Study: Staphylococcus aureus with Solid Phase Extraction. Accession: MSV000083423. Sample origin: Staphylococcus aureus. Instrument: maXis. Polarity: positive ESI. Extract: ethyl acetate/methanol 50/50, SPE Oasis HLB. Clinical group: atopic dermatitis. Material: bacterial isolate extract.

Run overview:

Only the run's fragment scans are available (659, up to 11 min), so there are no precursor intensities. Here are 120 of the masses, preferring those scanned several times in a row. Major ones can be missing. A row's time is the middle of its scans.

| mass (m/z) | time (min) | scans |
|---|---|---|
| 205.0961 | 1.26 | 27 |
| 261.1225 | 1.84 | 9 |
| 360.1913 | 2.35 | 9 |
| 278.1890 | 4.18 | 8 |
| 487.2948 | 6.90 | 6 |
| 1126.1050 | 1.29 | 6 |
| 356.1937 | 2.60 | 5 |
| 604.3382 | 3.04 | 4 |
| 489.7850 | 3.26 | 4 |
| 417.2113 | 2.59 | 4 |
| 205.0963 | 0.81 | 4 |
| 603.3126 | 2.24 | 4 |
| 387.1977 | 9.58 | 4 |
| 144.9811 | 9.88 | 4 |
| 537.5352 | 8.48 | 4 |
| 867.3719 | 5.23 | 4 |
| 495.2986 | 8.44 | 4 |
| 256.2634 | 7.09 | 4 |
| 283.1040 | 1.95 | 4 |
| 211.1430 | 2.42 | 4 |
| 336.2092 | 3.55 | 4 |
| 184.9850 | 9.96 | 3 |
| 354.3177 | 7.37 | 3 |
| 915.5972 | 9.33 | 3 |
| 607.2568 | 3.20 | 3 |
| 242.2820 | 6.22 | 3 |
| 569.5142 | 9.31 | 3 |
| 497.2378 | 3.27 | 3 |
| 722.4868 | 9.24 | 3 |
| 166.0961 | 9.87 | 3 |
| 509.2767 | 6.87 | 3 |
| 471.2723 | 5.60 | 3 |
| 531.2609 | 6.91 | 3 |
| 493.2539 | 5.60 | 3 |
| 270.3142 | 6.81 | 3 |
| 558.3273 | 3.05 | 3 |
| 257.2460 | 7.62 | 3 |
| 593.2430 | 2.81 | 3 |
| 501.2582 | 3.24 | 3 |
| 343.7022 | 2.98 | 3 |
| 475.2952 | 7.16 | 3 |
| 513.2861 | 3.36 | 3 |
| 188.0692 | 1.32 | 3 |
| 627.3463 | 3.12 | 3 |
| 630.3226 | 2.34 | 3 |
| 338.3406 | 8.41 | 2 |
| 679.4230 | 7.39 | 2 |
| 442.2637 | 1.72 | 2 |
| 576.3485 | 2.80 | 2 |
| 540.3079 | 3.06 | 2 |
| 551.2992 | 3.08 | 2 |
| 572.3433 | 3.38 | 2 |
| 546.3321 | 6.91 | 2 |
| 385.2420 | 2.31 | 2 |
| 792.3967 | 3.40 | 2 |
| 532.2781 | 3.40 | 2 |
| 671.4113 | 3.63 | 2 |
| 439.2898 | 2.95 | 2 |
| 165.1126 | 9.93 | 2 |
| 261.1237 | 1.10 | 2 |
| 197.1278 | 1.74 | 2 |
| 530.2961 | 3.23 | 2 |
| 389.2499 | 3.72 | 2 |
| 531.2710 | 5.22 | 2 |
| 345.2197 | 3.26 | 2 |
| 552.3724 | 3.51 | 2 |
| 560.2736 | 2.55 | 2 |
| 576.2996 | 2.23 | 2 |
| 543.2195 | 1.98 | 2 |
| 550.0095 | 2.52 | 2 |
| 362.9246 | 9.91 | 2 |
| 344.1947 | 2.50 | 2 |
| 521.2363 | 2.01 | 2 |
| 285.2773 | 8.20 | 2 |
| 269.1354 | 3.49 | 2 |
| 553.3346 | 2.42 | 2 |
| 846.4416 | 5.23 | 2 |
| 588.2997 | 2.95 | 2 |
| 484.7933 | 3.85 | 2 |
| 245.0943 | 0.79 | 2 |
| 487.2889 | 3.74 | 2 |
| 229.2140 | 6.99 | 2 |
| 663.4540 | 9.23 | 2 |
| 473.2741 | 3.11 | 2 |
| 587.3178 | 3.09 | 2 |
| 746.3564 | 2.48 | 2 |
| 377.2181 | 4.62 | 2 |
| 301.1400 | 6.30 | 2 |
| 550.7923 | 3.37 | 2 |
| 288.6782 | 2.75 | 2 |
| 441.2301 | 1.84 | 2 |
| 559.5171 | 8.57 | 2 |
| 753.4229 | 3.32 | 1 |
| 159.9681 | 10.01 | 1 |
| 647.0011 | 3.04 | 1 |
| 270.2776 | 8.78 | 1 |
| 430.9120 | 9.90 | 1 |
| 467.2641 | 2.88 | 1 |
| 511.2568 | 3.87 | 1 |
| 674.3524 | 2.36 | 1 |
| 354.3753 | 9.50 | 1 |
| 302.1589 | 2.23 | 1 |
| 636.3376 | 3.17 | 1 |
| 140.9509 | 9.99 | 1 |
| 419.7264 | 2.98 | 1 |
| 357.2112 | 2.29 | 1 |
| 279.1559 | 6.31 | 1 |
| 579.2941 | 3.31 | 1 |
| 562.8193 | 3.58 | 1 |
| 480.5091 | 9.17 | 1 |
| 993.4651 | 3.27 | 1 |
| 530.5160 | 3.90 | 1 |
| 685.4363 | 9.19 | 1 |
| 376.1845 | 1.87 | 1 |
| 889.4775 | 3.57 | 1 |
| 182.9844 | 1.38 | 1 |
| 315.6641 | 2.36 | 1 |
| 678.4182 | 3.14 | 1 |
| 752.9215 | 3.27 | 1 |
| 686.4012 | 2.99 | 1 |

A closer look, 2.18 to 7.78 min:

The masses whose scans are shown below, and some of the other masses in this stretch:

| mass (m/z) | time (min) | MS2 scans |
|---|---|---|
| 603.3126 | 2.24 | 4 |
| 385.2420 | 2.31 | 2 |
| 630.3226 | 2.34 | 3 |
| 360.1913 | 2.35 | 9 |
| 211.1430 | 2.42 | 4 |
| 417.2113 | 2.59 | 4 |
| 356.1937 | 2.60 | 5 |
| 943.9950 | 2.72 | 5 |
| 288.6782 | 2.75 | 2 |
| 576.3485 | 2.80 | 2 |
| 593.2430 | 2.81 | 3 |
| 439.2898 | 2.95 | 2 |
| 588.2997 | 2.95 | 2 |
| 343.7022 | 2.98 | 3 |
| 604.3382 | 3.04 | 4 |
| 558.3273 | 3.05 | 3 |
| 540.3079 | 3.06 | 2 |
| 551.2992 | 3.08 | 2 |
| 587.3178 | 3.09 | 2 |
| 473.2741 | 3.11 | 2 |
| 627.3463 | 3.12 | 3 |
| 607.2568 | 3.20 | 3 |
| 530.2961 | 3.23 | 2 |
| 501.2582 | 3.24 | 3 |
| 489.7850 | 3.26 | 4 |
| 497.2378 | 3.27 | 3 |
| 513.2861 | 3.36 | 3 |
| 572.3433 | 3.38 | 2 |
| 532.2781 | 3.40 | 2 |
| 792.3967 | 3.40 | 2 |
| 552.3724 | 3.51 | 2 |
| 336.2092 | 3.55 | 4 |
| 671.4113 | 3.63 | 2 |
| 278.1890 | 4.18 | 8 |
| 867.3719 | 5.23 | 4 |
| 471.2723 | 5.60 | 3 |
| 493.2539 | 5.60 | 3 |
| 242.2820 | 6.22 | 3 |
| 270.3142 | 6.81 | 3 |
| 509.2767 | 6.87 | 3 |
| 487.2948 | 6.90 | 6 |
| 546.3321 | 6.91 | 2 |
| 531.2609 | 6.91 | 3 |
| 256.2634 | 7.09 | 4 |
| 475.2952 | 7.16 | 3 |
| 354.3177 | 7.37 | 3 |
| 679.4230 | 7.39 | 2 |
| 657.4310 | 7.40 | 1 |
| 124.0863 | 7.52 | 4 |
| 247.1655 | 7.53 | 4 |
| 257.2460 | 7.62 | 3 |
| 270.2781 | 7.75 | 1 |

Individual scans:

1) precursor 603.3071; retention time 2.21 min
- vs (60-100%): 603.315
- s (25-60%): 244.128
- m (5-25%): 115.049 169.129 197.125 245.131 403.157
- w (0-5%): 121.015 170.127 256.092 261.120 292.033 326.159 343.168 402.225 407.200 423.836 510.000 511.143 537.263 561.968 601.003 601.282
Likely CC(C)C(N)C(=O)N1CCCC1C(=O)NC(Cc1ccc(O)cc1)C(=O)N1CCCC1C(=O)NC(CCC(N)=O)C(=O)O or a close isomer (C29H42N6O8, [M+H]+). This scan alone may not settle the call.
Assigned peaks: 603.315 = C29H43N6O8+ (precursor) | 256.092 = C10H14N3O5+ | 244.128 = C10H18N3O4+ | 197.125 = C5H17N4O4+ | 170.127 = C8H16N3O+ | 115.049 = C4H7N2O2+

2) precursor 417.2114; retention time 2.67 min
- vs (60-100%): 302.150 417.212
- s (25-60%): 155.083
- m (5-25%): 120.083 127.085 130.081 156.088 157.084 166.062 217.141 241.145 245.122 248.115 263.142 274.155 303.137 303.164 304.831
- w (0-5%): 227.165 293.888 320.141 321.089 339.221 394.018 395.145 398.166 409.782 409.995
Likely formula C21H28N4O5 ([M+H]+, ion C21H29N4O5+). Likely class: Polypeptides. This scan alone may not settle the call.
Assigned peaks: 417.212 = C21H29N4O5+ (precursor) | 303.164 = C12H23N4O5+ | 302.150 = C16H20N3O3+ | 263.142 = C19H19O+ | 245.122 = C9H17N4O4+ | 241.145 = C14H17N4+ | 227.165 = C13H23O3+ | 127.085 = C6H11N2O+
Chance of each structure for C21H28N4O5 [M+H]+: NCC(=O)N1CCCC1C(=O)NC(Cc1ccccc1)C(=O)N1CCCC1C(=O)O (in silico), p=0.14 | other, p=0.86

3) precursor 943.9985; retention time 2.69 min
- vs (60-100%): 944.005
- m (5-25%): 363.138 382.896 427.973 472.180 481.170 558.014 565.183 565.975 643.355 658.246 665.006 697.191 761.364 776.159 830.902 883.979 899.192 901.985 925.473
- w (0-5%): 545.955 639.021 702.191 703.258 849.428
Losses from the precursor: C2H2O to 901.985, C2H4O2 to 883.979.

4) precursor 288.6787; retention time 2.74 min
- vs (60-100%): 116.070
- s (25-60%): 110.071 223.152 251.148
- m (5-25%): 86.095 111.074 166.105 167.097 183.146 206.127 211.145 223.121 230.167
Fragments with one fitting formula: 86.095 C5H12N+.

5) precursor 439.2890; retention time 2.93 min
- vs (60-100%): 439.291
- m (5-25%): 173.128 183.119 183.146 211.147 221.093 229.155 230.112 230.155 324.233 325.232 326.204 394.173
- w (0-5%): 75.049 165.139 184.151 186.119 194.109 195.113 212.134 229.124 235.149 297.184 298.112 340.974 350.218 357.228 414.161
Likely formula C22H38N4O5 ([M+H]+, ion C22H39N4O5+). This scan alone may not settle the call.
Assigned peaks: 439.291 = C22H39N4O5+ (precursor) | 357.228 = C20H29N4O2+ | 326.204 = C16H28N3O4+ | 297.184 = C20H25O2+ | 235.149 = C18H19+ | 230.155 = C15H20NO+ | 230.112 = C9H16N3O4+ | 229.124 = C15H17O2+ | 211.147 = C16H19+ | 195.113 = C10H15N2O2+ | 173.128 = C8H17N2O2+ | 165.139 = C10H17N2+

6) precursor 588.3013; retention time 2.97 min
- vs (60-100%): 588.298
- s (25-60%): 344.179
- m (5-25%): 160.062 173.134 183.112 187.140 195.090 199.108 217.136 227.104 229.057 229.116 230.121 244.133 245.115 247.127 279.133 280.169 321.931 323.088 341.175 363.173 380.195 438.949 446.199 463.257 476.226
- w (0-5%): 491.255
Likely formula C29H41N5O8 ([M+H]+, ion C29H42N5O8+). This scan alone may not settle the call.
Assigned peaks: 588.298 = C29H42N5O8+ (precursor) | 341.175 = C21H25O4+ | 280.169 = C19H22NO+ | 279.133 = C14H19N2O4+ | 247.127 = C10H19N2O5+ | 244.133 = C15H18NO2+ | 229.116 = C10H17N2O4+ | 229.057 = C7H9N4O5+ | 199.108 = C9H15N2O3+ | 195.090 = C13H11N2+ | 183.112 = C9H15N2O2+ | 160.062 = C7H6N5+

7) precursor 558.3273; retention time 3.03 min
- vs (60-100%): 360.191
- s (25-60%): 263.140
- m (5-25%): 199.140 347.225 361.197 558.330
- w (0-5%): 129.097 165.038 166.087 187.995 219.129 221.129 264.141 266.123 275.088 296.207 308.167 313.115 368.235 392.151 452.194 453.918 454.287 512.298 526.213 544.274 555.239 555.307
Likely CC(C)C(N)C(=O)NC(C(=O)N1CCCC1C(=O)N1CCCC1C(=O)NC(Cc1ccccc1)C(=O)O)C(C)C or a close isomer (C29H43N5O6, [M+H]+). This scan alone may not settle the call.
Assigned peaks: 558.330 = C29H44N5O6+ (precursor) | 392.151 = C17H22N5O6+ | 275.088 = C15H15O5+ | 187.995 = C4H2N3O6+

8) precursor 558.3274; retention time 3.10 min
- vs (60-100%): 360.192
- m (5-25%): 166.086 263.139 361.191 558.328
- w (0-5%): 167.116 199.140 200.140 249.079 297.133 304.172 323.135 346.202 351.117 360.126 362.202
Likely CC(C)C(N)C(=O)NC(C(=O)N1CCCC1C(=O)N1CCCC1C(=O)NC(Cc1ccccc1)C(=O)O)C(C)C or a close isomer (C29H43N5O6, [M+H]+).
Assigned peaks: 558.328 = C29H44N5O6+ (precursor) | 362.202 = C14H28N5O6+ | 360.192 = C19H26N3O4+ | 263.139 = C14H19N2O3+ | 166.086 = C9H12NO2+

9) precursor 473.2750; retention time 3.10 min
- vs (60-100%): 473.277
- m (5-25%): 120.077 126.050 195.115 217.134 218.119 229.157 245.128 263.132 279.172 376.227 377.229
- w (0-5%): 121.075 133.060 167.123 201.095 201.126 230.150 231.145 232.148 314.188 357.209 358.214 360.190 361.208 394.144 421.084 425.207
Likely formula C25H36N4O5 ([M+H]+, ion C25H37N4O5+). This scan alone may not settle the call.
Assigned peaks: 473.277 = C25H37N4O5+ (precursor) | 361.208 = C20H29N2O4+ | 360.190 = C19H26N3O4+ | 263.132 = C9H19N4O5+ | 245.128 = C14H17N2O2+ | 231.145 = C9H19N4O3+ | 229.157 = C16H21O+ | 217.134 = C13H17N2O+ | 201.126 = C14H17O+ | 201.095 = C7H13N4O3+ | 195.115 = C15H15+ | 133.060 = C4H9N2O3+ | 121.075 = C7H9N2+ | 120.077 = C3H10N3O2+
Chance of each structure for C25H36N4O5 [M+H]+: CCC(C)C(NC(=O)C1CCCN1C(=O)C(Cc1ccccc1)NC(=O)C1CCCN1)C(=O)O (in silico), p=0.17 | CC(C)CC(NC(=O)C1CCCN1C(=O)C(Cc1ccccc1)NC(=O)C1CCCN1)C(=O)O (in silico), p=0.03 | other, p=0.80

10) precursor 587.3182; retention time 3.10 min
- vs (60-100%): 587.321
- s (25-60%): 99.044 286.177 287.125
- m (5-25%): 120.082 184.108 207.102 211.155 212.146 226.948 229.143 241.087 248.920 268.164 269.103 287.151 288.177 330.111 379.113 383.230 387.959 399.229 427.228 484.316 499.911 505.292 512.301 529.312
Likely formula C29H42N6O7 ([M+H]+, ion C29H43N6O7+). This scan alone may not settle the call.
Assigned peaks: 587.321 = C29H43N6O7+ (precursor) | 529.312 = C27H41N6O5+ | 330.111 = C16H16N3O5+ | 268.164 = C13H22N3O3+ | 211.155 = C10H19N4O+ | 207.102 = C12H15O3+ | 184.108 = C8H14N3O2+ | 99.044 = C5H7O2+
Chance of each structure for C29H42N6O7 [M+H]+: CC(C)CC(NC(=O)C1CCCN1C(=O)C(Cc1ccccc1)NC(=O)C1CCCN1C(=O)CN)C(=O)NCC(=O)O (in silico), p=0.10 | CCC(C)C(NC(=O)C1CCCN1C(=O)C(Cc1ccccc1)NC(=O)C1CCCN1C(=O)CN)C(=O)NCC(=O)O (in silico), p=0.05 | other, p=0.85

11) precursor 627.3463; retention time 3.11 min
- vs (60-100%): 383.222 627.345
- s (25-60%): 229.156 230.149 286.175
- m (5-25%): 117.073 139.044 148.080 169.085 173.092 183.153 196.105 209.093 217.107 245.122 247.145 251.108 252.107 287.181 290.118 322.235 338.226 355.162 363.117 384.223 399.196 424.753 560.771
Likely formula C32H46N6O7 ([M+H]+, ion C32H47N6O7+).
Assigned peaks: 627.345 = C32H47N6O7+ (precursor) | 399.196 = C16H27N6O6+ | 363.117 = C17H19N2O7+ | 338.226 = C14H32N3O6+ | 290.118 = C19H16NO2+ | 286.175 = C13H24N3O4+ | 230.149 = C10H20N3O3+ | 173.092 = C7H13N2O3+ | 169.085 = C9H13O3+
Chance of each structure for C32H46N6O7 [M+H]+: Isoleucine, L-prolyl-phenylalanyl-prolylglycyl-prolyl-, CCC(C)C(NC(=O)C1CCCN1C(=O)CNC(=O)C1CCCN1C(=O)C(Cc1ccccc1)NC(=O)C1CCCN1)C(=O)O, p=0.38 | other, p=0.62

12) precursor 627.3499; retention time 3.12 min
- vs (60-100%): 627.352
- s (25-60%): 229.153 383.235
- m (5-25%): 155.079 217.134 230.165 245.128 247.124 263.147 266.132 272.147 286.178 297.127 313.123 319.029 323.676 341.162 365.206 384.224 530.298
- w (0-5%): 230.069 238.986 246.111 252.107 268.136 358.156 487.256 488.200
Likely formula C32H46N6O7 ([M+H]+, ion C32H47N6O7+).
Assigned peaks: 627.352 = C32H47N6O7+ (precursor) | 530.298 = C27H40N5O6+ | 358.156 = C15H24N3O7+ | 319.029 = C12H7N4O7+ | 268.136 = C10H22NO7+ | 266.132 = C9H20N3O6+ | 247.124 = C17H15N2+ | 246.111 = C14H16NO3+ | 245.128 = C14H17N2O2+ | 230.165 = C14H20N3+ | 229.153 = C11H21N2O3+ | 217.134 = C13H17N2O+
Chance of each structure for C32H46N6O7 [M+H]+: Isoleucine, L-prolyl-phenylalanyl-prolylglycyl-prolyl-, CCC(C)C(NC(=O)C1CCCN1C(=O)CNC(=O)C1CCCN1C(=O)C(Cc1ccccc1)NC(=O)C1CCCN1)C(=O)O, p=0.48 | other, p=0.52

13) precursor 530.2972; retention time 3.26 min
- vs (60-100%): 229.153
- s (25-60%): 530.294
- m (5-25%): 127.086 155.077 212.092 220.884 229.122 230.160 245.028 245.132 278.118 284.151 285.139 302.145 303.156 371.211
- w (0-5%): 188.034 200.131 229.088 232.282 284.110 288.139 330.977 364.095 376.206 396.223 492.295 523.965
[M+H]+ of C27H39N5O6; a weak lead is CCC(C)C(NC(=O)C1CCCN1C(=O)CNC(=O)C1CCCN1C(=O)C(N)Cc1ccccc1)C(=O)O or something close to it. This scan alone may not settle the call.
Assigned peaks: 530.294 = C27H40N5O6+ (precursor) | 371.211 = C25H27N2O+ | 302.145 = C11H20N5O5+ | 288.139 = C20H18NO+ | 285.139 = C20H17N2+ | 278.118 = C18H16NO2+ | 245.132 = C19H17+ | 230.160 = C9H20N5O2+ | 229.153 = C11H21N2O3+ | 229.122 = C15H17O2+ | 127.086 = C6H11N2O+
Chance of each structure for C27H39N5O6 [M+H]+: CCC(C)C(NC(=O)C1CCCN1C(=O)CNC(=O)C1CCCN1C(=O)C(N)Cc1ccccc1)C(=O)O, p=0.33 | CC(C)CC(NC(=O)C1CCCN1C(=O)CNC(=O)C1CCCN1C(=O)C(N)Cc1ccccc1)C(=O)O (in silico), p=0.07 | CCC(C)C(NC(=O)C1CCCN1C(=O)C(Cc1ccccc1)NC(=O)C1CCCN1C(=O)CN)C(=O)O, p=0.03 | other, p=0.57

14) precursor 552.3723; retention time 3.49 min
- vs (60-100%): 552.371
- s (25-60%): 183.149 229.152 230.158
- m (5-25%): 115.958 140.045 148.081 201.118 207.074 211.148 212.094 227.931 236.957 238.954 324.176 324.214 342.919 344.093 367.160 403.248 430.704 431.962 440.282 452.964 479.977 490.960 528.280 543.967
Likely formula C28H49N5O6 ([M+H]+, ion C28H50N5O6+). This scan alone may not settle the call.
Assigned peaks: 552.371 = C28H50N5O6+ (precursor) | 403.248 = C24H35O5+ | 367.160 = C16H23N4O6+ | 324.176 = C17H26NO5+ | 230.158 = C9H20N5O2+ | 211.148 = C16H19+ | 183.149 = C10H19N2O+ | 140.045 = C5H6N3O2+
Chance of each structure for C28H49N5O6 [M+H]+: CCC(C)C(N)C(=O)N1CCCC1C(=O)NC(C(=O)N1CCCC1C(=O)NC(C(=O)O)C(C)CC)C(C)CC (in silico), p=0.13 | CC(C)CC(N)C(=O)N1CCCC1C(=O)NC(CC(C)C)C(=O)N1CCCC1C(=O)NC(CC(C)C)C(=O)O, p=0.04 | other, p=0.83

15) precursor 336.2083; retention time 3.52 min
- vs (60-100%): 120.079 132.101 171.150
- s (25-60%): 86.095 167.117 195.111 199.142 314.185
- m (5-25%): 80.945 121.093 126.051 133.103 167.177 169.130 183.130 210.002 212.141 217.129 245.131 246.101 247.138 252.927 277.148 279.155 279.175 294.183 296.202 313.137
Fragments with one fitting formula: 167.177 C12H23+, 86.095 C5H12N+.

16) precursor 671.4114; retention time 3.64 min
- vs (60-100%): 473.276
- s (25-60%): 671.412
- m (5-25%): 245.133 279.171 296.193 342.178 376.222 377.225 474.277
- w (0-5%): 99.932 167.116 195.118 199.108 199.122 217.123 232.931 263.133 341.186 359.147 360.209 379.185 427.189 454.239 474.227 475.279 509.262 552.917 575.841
[M+H]+ of C35H54N6O7; a weak lead is CC(C)CC(NC(=O)C(Cc1ccccc1)NC(=O)C1CCCN1C(=O)C1CCCN1C(=O)C(NC(=O)C(N)C(C)C)C(C)C)C(=O)O or something close to it.
Assigned peaks: 671.412 = C35H55N6O7+ (precursor) | 473.276 = C25H37N4O5+ | 263.133 = C9H19N4O5+

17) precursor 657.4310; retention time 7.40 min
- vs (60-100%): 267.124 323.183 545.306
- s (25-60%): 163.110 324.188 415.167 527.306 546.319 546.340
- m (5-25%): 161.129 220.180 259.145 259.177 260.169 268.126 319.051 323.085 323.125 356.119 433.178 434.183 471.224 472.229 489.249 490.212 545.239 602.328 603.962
Composition C39H61O8+; not identified further. This scan alone may not settle the call.

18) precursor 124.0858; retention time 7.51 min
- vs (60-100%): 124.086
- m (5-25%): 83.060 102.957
Tentative composition C6H10N3+. This scan alone may not settle the call.
Assigned peaks: 124.086 = C6H10N3+ (precursor) | 83.060 = C4H7N2+

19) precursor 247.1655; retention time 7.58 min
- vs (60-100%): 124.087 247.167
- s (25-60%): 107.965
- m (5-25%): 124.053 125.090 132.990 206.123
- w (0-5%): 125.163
Composition C12H19N6+; not identified further. This scan alone may not settle the call.

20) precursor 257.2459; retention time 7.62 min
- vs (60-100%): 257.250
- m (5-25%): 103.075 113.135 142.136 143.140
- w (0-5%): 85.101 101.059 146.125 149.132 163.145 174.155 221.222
Likely formula C16H32O2 ([M+H]+, ion C16H33O2+).
Assigned peaks: 103.075 = C5H11O2+ | 101.059 = C5H9O2+ | 85.101 = C6H13+

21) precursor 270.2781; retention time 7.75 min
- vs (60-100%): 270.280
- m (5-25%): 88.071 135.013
Tentative composition C17H36NO+. This scan alone may not settle the call.

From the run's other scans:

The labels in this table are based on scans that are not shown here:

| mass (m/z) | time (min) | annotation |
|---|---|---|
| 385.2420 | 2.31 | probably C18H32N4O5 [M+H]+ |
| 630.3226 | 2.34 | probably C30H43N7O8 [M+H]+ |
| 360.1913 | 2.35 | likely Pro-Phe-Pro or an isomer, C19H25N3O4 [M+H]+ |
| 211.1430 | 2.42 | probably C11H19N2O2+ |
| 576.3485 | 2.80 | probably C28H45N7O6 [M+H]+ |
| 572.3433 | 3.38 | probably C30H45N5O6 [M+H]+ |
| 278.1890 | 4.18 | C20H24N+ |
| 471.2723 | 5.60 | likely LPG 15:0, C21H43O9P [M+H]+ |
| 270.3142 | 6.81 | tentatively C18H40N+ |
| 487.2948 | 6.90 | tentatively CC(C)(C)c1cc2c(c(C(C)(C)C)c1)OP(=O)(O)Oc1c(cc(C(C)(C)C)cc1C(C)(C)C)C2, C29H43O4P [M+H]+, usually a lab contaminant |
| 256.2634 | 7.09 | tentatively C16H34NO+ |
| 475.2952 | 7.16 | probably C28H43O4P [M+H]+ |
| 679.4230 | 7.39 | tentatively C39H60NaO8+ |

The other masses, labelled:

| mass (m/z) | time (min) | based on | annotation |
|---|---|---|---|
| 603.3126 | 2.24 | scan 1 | likely CC(C)C(N)C(=O)N1CCCC1C(=O)NC(Cc1ccc(O)cc1)C(=O)N1CCCC1C(=O)NC(CCC(N)=O)C(=O)O or an isomer, C29H42N6O8 [M+H]+ |
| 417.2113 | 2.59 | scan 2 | probably C21H28N4O5 [M+H]+ |
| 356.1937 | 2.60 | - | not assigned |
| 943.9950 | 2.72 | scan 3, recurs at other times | not assigned (perhaps background, or a peak's tail) |
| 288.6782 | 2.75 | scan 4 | not assigned |
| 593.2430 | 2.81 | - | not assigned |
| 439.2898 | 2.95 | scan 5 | probably C22H38N4O5 [M+H]+ |
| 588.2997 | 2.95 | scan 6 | probably C29H41N5O8 [M+H]+ |
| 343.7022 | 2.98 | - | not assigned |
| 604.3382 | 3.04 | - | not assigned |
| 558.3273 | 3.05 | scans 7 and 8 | likely CC(C)C(N)C(=O)NC(C(=O)N1CCCC1C(=O)N1CCCC1C(=O)NC(Cc1ccccc1)C(=O)O)C(C)C or an isomer, C29H43N5O6 [M+H]+ |
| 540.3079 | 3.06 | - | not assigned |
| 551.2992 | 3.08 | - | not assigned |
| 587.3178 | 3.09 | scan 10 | probably C29H42N6O7 [M+H]+ |
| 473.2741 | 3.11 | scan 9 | probably C25H36N4O5 [M+H]+ |
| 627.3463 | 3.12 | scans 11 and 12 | probably C32H46N6O7 [M+H]+ |
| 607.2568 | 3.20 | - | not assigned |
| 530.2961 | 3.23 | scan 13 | tentatively CCC(C)C(NC(=O)C1CCCN1C(=O)CNC(=O)C1CCCN1C(=O)C(N)Cc1ccccc1)C(=O)O or an isomer, C27H39N5O6 [M+H]+ |
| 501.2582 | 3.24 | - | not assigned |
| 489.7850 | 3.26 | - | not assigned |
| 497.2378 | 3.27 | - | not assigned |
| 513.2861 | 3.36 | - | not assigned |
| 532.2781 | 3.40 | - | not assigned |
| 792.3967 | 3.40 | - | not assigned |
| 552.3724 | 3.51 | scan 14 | probably C28H49N5O6 [M+H]+ |
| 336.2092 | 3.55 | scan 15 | not assigned |
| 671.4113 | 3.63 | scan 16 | tentatively CC(C)CC(NC(=O)C(Cc1ccccc1)NC(=O)C1CCCN1C(=O)C1CCCN1C(=O)C(NC(=O)C(N)C(C)C)C(C)C)C(=O)O or an isomer, C35H54N6O7 [M+H]+ |
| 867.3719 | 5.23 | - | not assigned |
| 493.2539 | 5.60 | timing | probably [M+Na]+ of the molecule that gives 471.2723 (likely LPG 15:0) |
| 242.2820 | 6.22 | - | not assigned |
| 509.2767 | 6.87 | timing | probably [M+Na]+ of the molecule that gives 487.2948 (C29H43O4P), usually a lab contaminant |
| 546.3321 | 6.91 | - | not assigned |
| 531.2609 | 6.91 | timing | probably [M+2Na-H]+ of the molecule that gives 487.2948 (C29H43O4P), usually a lab contaminant |
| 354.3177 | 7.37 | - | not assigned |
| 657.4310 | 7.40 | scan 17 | probably C39H61O8+ |
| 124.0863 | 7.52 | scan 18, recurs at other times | tentatively C6H10N3+ (perhaps background, or a peak's tail) |
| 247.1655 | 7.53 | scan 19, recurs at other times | probably C12H19N6+ (perhaps background, or a peak's tail) |
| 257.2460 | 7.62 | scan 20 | probably C16H32O2 [M+H]+ |
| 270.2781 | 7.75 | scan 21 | tentatively C17H36NO+ |

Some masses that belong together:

- At 5.60 min, 2 masses probably come from one molecule, likely LPG 15:0 (C21H43O9P): 471.2723 [M+H]+ and 493.2539 [M+Na]+.
- At 6.90 min, 3 masses probably come from one molecule, tentatively CC(C)(C)c1cc2c(c(C(C)(C)C)c1)OP(=O)(O)Oc1c(cc(C(C)(C)C)cc1C(C)(C)C)C2 (C29H43O4P), usually a lab contaminant: 487.2948 [M+H]+, 509.2767 [M+Na]+ and 531.2609 [M+2Na-H]+.